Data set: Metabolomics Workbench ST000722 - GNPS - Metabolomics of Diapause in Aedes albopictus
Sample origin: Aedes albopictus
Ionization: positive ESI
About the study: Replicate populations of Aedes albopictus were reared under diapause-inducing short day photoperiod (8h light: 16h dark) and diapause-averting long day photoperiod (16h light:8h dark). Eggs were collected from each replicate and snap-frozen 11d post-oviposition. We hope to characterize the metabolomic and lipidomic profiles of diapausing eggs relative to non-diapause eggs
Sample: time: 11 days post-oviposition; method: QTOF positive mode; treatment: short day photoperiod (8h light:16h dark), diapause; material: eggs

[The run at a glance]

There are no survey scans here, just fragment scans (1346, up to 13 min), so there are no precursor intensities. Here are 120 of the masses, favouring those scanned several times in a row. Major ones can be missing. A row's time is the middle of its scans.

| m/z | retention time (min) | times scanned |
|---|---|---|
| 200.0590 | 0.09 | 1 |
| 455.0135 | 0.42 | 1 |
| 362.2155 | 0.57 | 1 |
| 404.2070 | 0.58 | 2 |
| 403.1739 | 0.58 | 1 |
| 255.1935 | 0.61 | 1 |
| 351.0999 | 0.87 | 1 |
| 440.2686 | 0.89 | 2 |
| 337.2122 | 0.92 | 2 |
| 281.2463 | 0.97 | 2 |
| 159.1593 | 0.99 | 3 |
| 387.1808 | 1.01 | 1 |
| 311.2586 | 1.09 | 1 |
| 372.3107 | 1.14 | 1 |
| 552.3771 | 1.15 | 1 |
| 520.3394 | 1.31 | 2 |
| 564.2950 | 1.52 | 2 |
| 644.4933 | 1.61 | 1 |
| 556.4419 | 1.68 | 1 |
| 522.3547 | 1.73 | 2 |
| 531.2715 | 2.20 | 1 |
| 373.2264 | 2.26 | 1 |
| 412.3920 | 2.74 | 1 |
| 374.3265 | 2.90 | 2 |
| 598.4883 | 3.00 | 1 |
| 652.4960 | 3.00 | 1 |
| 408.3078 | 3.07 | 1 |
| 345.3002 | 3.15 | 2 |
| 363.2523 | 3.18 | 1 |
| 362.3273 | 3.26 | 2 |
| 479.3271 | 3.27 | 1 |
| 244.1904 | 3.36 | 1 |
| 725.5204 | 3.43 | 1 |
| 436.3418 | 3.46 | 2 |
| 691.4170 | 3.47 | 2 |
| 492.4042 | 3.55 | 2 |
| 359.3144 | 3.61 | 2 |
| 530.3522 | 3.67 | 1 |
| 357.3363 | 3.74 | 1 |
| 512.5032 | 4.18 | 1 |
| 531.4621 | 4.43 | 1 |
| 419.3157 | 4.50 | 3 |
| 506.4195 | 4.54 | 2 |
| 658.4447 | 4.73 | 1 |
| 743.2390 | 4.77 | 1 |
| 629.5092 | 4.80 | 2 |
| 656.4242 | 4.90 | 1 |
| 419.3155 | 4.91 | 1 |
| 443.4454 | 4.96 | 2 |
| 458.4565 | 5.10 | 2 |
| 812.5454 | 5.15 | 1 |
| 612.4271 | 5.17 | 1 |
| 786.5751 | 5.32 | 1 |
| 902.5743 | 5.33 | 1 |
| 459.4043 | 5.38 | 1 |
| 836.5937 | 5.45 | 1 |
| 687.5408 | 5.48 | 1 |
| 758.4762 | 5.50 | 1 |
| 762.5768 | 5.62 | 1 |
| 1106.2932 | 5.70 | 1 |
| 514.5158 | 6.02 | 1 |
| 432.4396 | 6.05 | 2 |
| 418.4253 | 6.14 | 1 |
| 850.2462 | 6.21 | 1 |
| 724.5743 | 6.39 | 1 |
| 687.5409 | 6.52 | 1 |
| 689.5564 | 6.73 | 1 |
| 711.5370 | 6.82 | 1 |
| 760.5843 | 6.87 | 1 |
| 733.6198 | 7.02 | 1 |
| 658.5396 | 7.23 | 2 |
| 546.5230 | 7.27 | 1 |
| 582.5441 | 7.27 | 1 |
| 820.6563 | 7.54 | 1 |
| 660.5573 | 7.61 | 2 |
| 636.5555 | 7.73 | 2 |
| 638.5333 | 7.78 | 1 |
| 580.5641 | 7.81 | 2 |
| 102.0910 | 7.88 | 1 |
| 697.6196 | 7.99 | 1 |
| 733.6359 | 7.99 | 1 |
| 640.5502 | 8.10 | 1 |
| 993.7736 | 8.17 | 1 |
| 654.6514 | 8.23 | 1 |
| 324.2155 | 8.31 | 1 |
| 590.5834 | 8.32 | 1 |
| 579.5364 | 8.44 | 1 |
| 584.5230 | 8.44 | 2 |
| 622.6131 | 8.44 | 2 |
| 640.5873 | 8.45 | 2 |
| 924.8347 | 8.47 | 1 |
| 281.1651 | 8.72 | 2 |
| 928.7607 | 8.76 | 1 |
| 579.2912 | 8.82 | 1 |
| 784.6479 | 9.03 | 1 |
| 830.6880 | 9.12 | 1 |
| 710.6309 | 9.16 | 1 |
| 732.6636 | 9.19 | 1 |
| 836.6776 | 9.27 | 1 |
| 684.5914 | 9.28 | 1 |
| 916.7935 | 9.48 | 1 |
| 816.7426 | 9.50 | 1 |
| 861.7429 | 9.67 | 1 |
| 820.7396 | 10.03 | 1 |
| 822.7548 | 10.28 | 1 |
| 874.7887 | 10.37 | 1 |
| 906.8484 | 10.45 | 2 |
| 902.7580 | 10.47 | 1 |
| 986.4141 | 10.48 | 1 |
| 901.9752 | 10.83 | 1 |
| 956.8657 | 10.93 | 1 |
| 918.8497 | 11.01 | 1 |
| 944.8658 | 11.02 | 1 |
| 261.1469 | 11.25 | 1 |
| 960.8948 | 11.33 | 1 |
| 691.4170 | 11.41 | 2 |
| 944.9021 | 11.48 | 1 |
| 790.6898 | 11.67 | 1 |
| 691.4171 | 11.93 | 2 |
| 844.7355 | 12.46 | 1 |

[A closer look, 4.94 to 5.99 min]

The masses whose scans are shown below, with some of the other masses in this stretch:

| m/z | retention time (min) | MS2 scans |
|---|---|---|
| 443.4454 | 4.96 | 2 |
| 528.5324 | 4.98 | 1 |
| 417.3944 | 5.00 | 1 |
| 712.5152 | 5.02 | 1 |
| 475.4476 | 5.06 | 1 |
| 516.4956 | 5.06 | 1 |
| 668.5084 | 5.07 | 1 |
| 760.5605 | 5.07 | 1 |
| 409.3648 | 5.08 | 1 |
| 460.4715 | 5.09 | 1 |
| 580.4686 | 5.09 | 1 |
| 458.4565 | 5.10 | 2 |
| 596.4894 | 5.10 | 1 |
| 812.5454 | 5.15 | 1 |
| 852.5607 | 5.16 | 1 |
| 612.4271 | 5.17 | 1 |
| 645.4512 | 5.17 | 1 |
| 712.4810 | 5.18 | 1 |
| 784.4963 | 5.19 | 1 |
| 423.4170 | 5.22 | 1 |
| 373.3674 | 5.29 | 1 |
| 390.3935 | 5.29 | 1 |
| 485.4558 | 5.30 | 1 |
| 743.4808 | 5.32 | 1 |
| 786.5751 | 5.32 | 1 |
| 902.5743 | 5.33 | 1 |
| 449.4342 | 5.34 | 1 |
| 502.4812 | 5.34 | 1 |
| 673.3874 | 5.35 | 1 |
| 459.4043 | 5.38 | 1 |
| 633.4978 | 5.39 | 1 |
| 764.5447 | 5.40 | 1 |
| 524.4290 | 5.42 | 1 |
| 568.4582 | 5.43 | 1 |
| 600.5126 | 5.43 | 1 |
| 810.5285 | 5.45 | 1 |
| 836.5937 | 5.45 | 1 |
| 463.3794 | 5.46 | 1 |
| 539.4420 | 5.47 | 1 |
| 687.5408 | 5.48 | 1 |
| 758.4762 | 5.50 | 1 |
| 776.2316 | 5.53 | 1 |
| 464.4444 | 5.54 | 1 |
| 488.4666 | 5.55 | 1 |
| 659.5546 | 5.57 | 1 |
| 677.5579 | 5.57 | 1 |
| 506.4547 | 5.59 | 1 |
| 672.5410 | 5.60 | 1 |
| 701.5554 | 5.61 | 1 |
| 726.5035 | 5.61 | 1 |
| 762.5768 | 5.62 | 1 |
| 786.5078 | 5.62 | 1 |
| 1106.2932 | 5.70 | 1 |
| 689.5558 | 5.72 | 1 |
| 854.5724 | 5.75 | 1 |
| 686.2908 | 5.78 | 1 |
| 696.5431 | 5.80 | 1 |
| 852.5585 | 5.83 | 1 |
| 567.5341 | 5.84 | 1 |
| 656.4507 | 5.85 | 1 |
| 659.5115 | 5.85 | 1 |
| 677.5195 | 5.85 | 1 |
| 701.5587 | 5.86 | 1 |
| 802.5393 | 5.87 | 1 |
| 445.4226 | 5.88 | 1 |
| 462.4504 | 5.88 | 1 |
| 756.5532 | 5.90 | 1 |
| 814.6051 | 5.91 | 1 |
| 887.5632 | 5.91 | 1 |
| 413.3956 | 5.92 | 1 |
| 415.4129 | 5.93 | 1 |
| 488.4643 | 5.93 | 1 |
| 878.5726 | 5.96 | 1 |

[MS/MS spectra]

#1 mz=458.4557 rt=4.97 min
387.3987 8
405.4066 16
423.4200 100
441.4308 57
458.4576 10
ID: Composition C28H60NO3+; not identified further. (p = 1.00).
Fragment ions: 458.4576 C28H60NO3+ (precursor); 441.4308 C28H57O3+ (loss of NH3); 423.4200 C28H55O2+ (loss of H2O + NH3); 405.4066 C28H53O+ (loss of 2 H2O + NH3); 387.3987 C28H51+

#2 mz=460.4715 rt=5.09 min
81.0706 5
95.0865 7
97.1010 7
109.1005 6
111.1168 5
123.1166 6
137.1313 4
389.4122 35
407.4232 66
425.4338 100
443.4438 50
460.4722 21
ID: Likely formula C28H58O3 ([M+NH4]+, ion C28H62NO3+). (p = 0.86). Likely class: Fatty Acyls.
Ranked candidates for C28H58O3 [M+NH4]+: OCCCCCCCCCCCCCCCCCCCCCCCCCCC(O)CO (in silico), p=0.09; octacosane-1,3,27-triol, CC(O)CCCCCCCCCCCCCCCCCCCCCCCC(O)CCO, p=0.09; other, p=0.82
Fragment ions: 460.4722 C28H62NO3+ (precursor); 443.4438 C28H59O3+ (loss of NH3); 425.4338 C28H57O2+ (loss of H2O + NH3); 407.4232 C28H55O+ (loss of 2 H2O + NH3); 389.4122 C28H53+; 137.1313 C10H17+; 123.1166 C9H15+; 111.1168 C8H15+; 109.1005 C8H13+; 97.1010 C7H13+; 95.0865 C7H11+; 81.0706 C6H9+

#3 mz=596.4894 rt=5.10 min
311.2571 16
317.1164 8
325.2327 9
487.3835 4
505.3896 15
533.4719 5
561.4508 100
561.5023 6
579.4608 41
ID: Precursor loses NH3 to 579.4608, H2O + NH3 to 561.4508. No confident formula. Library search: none.

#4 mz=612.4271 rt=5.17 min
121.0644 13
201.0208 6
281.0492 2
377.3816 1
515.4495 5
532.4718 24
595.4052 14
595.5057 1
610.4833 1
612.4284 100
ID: Likely siloxane background ion. A better scan would help confirm this. (p = 0.93)

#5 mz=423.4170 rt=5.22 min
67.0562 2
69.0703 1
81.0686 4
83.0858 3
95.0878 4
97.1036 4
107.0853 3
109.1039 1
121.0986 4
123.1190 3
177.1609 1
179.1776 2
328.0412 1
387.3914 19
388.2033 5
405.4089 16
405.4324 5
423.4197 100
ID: Tentative composition C28H55O2+. A better scan would help confirm this.

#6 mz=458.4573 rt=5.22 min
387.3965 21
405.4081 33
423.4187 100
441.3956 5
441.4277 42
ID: Composition C28H60NO3+; not identified further. (p = 1.00).
Fragment ions: 441.4277 C28H57O3+ (loss of NH3); 423.4187 C28H55O2+ (loss of H2O + NH3); 405.4081 C28H53O+ (loss of 2 H2O + NH3); 387.3965 C28H51+

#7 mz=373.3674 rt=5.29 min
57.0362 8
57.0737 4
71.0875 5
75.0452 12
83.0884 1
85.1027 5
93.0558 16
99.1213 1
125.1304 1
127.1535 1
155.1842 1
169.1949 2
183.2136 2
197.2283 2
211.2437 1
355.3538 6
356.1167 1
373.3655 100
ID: Tentative composition C23H49O3+. A better scan would help confirm this.

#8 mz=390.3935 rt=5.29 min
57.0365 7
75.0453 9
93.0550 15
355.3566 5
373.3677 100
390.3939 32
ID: Probably MG O-20:0, C23H48O3, as [M+NH4]+. (p = 0.79).
Fragment ions: 390.3939 C23H52NO3+ (precursor); 373.3677 C23H49O3+ (loss of NH3); 355.3566 C23H47O2+ (loss of H2O + NH3); 93.0550 C3H9O3+

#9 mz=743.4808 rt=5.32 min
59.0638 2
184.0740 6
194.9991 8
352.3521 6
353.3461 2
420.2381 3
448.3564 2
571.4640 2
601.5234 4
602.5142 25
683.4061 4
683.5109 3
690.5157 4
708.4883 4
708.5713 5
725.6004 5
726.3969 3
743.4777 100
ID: Tentative composition C38H73NaO10P+.

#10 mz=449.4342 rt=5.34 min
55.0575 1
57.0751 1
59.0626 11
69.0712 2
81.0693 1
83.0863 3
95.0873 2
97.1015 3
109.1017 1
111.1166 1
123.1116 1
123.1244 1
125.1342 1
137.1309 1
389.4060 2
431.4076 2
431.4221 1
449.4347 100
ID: Composition C30H57O2+; not identified further. This ion alone may not settle the call.

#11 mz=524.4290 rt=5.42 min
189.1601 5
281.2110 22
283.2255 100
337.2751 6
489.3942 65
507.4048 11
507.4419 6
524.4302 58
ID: Level 3: DG 14:1_14:2 | C31H54O5 | [M+NH4]+.
Fragment ions: 524.4302 C31H58NO5+ (precursor); 507.4048 C31H55O5+ (loss of NH3); 489.3942 C31H53O4+ (loss of H2O + NH3); 337.2751 C21H37O3+; 283.2255 C17H31O3+; 281.2110 C17H29O3+

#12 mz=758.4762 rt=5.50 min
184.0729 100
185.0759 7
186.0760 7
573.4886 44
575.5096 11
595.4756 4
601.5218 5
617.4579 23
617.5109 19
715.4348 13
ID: Tentative composition C41H70NNaO8P+. (p = 0.83). Likely class: Glycerophospholipids.
Fragment ions: 601.5218 C39H69O4+; 573.4886 C37H65O4+

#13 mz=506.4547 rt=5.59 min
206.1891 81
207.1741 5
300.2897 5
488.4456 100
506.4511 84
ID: Precursor loses H2O to 488.4456. Tentative formulas, best first: C32H60NO3+ 0.90; C30H61NNaO3+ 0.09. The first would be C32H59NO3 as [M+H]+. Assuming C32H60NO3+: peaks explained: 488.4456 C32H58NO2+, 300.2897 C18H38NO2+, 207.1741 C14H23O+, 206.1891 C14H24N+. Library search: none. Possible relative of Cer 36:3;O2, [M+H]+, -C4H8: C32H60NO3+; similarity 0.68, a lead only.

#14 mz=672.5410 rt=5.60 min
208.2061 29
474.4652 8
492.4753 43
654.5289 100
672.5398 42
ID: Probably HexCer 32:1;O2, C38H73NO8, as [M+H]+. (p = 0.83).
Fragment ions: 672.5398 C38H74NO8+ (precursor); 654.5289 C38H72NO7+ (loss of H2O); 492.4753 C32H62NO2+; 474.4652 C32H60NO+; 208.2061 C14H26N+

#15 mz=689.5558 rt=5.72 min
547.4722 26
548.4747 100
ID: Tentative formulas, best first: C40H73N4O5+ 0.08. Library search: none.

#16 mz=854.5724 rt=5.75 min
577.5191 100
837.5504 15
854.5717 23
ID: Likely formula C43H81O13P ([M+NH4]+, ion C43H85NO13P+). (p = 0.82). Likely class: Glycerophospholipids.
Fragment ions: 854.5717 C43H85NO13P+ (precursor); 837.5504 C43H82O13P+ (loss of NH3); 577.5191 C37H69O4+

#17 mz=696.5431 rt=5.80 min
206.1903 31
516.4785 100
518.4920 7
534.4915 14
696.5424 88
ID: A weak lead: HexCer 34:3;O2, C40H73NO8, [M+H]+. (p = 0.64).
Fragment ions: 696.5424 C40H74NO8+ (precursor); 518.4920 C34H64NO2+; 516.4785 C34H62NO2+; 206.1903 C14H24N+

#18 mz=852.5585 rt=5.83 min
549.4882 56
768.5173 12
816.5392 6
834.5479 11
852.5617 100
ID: Precursor loses H2O to 834.5479, 2 H2O to 816.5392. No confident formula. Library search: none.

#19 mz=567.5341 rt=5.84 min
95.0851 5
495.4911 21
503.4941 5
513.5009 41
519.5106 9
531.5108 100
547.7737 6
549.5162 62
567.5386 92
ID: Precursor loses 2 H2O to 531.5108, 3 H2O to 513.5009. No confident formula. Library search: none.

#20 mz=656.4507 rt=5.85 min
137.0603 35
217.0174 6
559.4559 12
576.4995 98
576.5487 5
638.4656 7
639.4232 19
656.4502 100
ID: Precursor loses NH3 to 639.4232. Small ions: 137.0603 C8H9O2+. No confident formula. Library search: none.

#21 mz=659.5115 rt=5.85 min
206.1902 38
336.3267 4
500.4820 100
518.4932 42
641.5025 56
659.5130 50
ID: A weak lead: PE-Cer 34:2;O2, C36H71N2O6P, [M+H]+. (p = 0.69).
Fragment ions: 659.5130 C36H72N2O6P+ (precursor); 641.5025 C36H70N2O5P+ (loss of H2O); 518.4932 C34H64NO2+; 500.4820 C34H62NO+; 336.3267 C22H42NO+; 206.1902 C14H24N+

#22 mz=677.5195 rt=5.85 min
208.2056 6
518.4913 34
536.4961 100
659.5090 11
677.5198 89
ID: A weak lead: PE-Cer 34:1;O3, C36H73N2O7P, [M+H]+. (p = 0.67).
Fragment ions: 677.5198 C36H74N2O7P+ (precursor); 659.5090 C36H72N2O6P+ (loss of H2O); 518.4913 C34H64NO2+; 208.2056 C14H26N+

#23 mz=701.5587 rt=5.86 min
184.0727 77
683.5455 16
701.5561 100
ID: Level 3: SM 34:2;O2 | C39H77N2O6P | [M+H]+.
Fragment ions: 701.5561 C39H78N2O6P+ (precursor); 683.5455 C39H76N2O5P+ (loss of H2O); 184.0727 C5H15NO4P+

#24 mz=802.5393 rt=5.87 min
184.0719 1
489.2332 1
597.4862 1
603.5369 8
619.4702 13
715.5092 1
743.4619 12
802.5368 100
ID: A weak lead: PC 36:5, C44H78NO8P, [M+Na]+. A better scan would help confirm this. (p = 0.69).
Fragment ions: 802.5368 C44H78NNaO8P+ (precursor); 743.4619 C41H69NaO8P+ (loss of C3H9N)

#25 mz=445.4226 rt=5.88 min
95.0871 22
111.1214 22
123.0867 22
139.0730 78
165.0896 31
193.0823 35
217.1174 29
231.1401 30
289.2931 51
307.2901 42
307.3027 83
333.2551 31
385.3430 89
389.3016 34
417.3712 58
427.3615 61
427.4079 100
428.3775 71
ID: No confident formula. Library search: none.

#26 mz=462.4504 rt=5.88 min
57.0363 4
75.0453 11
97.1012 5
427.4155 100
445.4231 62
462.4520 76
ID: Likely formula C27H56O4 ([M+NH4]+, ion C27H60NO4+). (p = 0.74).
Ranked candidates for C27H56O4 [M+NH4]+: CCCCCCCCCCCCCCCCCCCCCCC(O)COCC(O)CO (in silico), p=0.18; other, p=0.82
Fragment ions: 462.4520 C27H60NO4+ (precursor); 445.4231 C27H57O4+ (loss of NH3); 427.4155 C27H55O3+ (loss of H2O + NH3); 97.1012 C7H13+

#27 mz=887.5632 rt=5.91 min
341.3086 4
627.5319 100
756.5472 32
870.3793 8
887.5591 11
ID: Probably PI 38:4, C47H83O13P, as [M+H]+. (p = 0.84).
Fragment ions: 887.5591 C47H84O13P+ (precursor); 627.5319 C41H71O4+

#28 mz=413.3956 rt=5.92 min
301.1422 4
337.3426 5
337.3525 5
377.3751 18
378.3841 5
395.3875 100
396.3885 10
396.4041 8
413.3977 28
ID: Tentative composition C26H53O3+. (p = 0.62).
Fragment ions: 413.3977 C26H53O3+ (precursor); 395.3875 C26H51O2+ (loss of H2O); 377.3751 C26H49O+ (loss of 2 H2O)

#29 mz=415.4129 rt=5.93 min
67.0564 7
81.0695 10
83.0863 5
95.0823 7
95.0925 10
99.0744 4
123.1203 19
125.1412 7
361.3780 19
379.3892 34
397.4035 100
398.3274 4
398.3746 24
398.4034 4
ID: Tentative composition C26H55O3+. This ion alone may not settle the call. (p = 0.62).
Fragment ions: 397.4035 C26H53O2+ (loss of H2O); 83.0863 C6H11+; 81.0695 C6H9+

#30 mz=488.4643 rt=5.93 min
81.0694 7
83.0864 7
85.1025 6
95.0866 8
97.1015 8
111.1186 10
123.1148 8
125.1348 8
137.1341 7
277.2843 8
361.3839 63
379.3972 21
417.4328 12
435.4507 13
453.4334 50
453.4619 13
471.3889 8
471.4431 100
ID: Small ions: 97.1015 C7H13+, 83.0864 C6H11+, 81.0694 C6H9+. No confident formula. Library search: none.

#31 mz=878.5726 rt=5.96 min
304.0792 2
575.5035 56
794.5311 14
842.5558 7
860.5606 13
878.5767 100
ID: Tentatively CCCCCC=CCC=CCCCCCCCC(=O)OC(COC(=O)CCCCCCCCCCCCCCC)COP(=O)(O)OCCNCC1(O)OCC(O)C(O)C1O or a related isomer (C45H84NO13P, [M+H]+). (p = 0.52). Likely class: Glycerophospholipids.
Ranked candidates for C45H84NO13P [M+H]+: CCCCCC=CCC=CCCCCCCCC(=O)OC(COC(=O)CCCCCCCCCCCCCCC)COP(=O)(O)OCCNCC1(O)OCC(O)C(O)C1O, p=0.41; CCCCCC=CCC=CCCCCCCCC(=O)OC(COC(=O)CCCCCCCCCCCCCCC)COP(=O)(O)OCCNC1OC(CO)C(O)C(O)C1O, p=0.03; other, p=0.56
Fragment ions: 878.5767 C45H85NO13P+ (precursor); 860.5606 C45H83NO12P+ (loss of H2O); 842.5558 C45H81NO11P+ (loss of 2 H2O); 794.5311 C44H77NO9P+; 575.5035 C37H67O4+

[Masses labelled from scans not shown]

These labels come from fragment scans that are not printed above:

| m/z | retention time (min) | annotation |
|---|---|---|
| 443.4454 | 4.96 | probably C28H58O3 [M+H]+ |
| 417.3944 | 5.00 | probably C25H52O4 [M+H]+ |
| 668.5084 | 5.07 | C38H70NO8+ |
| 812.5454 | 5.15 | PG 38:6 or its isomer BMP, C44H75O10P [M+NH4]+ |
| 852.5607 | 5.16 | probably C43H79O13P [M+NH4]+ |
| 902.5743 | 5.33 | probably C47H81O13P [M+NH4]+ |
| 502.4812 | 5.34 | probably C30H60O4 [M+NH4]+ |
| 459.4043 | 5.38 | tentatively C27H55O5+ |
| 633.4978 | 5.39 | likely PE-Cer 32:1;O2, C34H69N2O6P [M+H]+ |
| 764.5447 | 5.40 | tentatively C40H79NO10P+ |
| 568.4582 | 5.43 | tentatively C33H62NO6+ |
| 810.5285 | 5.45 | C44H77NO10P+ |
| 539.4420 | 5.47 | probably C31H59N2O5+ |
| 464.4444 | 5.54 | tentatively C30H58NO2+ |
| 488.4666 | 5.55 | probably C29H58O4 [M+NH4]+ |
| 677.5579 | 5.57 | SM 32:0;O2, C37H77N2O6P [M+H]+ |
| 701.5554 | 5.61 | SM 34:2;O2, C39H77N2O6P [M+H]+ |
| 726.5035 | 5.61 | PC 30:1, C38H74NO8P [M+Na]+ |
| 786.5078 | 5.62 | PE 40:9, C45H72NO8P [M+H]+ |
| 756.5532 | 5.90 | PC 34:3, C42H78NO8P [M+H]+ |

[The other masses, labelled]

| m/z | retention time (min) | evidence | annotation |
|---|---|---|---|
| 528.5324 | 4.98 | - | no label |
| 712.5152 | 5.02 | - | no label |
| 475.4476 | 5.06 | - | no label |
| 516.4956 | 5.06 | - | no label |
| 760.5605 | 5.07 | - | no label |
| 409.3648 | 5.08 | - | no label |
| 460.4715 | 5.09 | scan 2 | probably C28H58O3 [M+NH4]+ |
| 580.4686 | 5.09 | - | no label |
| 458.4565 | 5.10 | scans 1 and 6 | C28H60NO3+ |
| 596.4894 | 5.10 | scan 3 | no label |
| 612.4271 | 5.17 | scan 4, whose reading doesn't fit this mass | no label |
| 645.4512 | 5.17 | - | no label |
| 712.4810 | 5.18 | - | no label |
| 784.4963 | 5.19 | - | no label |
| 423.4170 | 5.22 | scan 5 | tentatively C28H55O2+ |
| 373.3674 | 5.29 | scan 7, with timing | probably [M+H]+ of the molecule that gives 390.3935 (likely MG O-20:0) |
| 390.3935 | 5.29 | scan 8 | likely MG O-20:0, C23H48O3 [M+NH4]+ |
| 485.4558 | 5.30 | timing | probably [M+H]+ of the molecule that gives 502.4812 (C30H60O4) |
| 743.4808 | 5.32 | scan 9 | tentatively C38H73NaO10P+ |
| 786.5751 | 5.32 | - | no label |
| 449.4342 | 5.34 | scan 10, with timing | probably [M+H-2H2O]+ of the molecule that gives 502.4812 (C30H60O4) |
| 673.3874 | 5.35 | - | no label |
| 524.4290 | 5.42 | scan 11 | DG 14:1_14:2, C31H54O5 [M+NH4]+ |
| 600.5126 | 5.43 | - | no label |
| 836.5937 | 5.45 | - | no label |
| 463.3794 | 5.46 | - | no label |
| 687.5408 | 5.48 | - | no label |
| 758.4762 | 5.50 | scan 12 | tentatively C41H70NNaO8P+ |
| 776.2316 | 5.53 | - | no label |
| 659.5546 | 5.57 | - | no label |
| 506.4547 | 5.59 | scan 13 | no label |
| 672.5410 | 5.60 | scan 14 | likely HexCer 32:1;O2, C38H73NO8 [M+H]+ |
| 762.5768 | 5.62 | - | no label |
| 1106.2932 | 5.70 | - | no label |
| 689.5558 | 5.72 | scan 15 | no label |
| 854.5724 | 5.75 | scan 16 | probably C43H81O13P [M+NH4]+ |
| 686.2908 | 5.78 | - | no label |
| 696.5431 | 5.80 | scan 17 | tentatively HexCer 34:3;O2, C40H73NO8 [M+H]+ |
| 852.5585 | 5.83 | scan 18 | no label |
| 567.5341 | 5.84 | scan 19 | no label |
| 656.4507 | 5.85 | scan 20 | no label |
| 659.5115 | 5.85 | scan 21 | tentatively PE-Cer 34:2;O2, C36H71N2O6P [M+H]+ |
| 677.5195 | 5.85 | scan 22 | tentatively PE-Cer 34:1;O3, C36H73N2O7P [M+H]+ |
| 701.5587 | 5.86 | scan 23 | SM 34:2;O2, C39H77N2O6P [M+H]+ |
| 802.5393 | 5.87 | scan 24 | tentatively PC 36:5, C44H78NO8P [M+Na]+ |
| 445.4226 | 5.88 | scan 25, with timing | probably [M+H]+ of the molecule that gives 462.4504 (C27H56O4) |
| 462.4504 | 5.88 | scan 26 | probably C27H56O4 [M+NH4]+ |
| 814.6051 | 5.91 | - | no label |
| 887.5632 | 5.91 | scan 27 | likely PI 38:4, C47H83O13P [M+H]+ |
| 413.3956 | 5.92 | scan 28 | tentatively C26H53O3+ |
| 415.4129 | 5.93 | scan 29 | tentatively C26H55O3+ |
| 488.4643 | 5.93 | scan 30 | no label |
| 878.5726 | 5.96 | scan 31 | tentatively CCCCCC=CCC=CCCCCCCCC(=O)OC(COC(=O)CCCCCCCCCCCCCCC)COP(=O)(O)OCCNCC1(O)OCC(O)C(O)C1O or an isomer, C45H84NO13P [M+H]+ |

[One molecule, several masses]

- At 5.29 min, 2 masses probably come from one molecule, likely MG O-20:0 (C23H48O3): 390.3935 [M+NH4]+ and 373.3674 [M+H]+.
- At 5.34 min, 3 masses probably come from one molecule, C30H60O4: 502.4812 [M+NH4]+, 485.4558 [M+H]+ and 449.4342 [M+H-2H2O]+.
- At 5.88 min, 2 masses probably come from one molecule, C27H56O4: 462.4504 [M+NH4]+ and 445.4226 [M+H]+.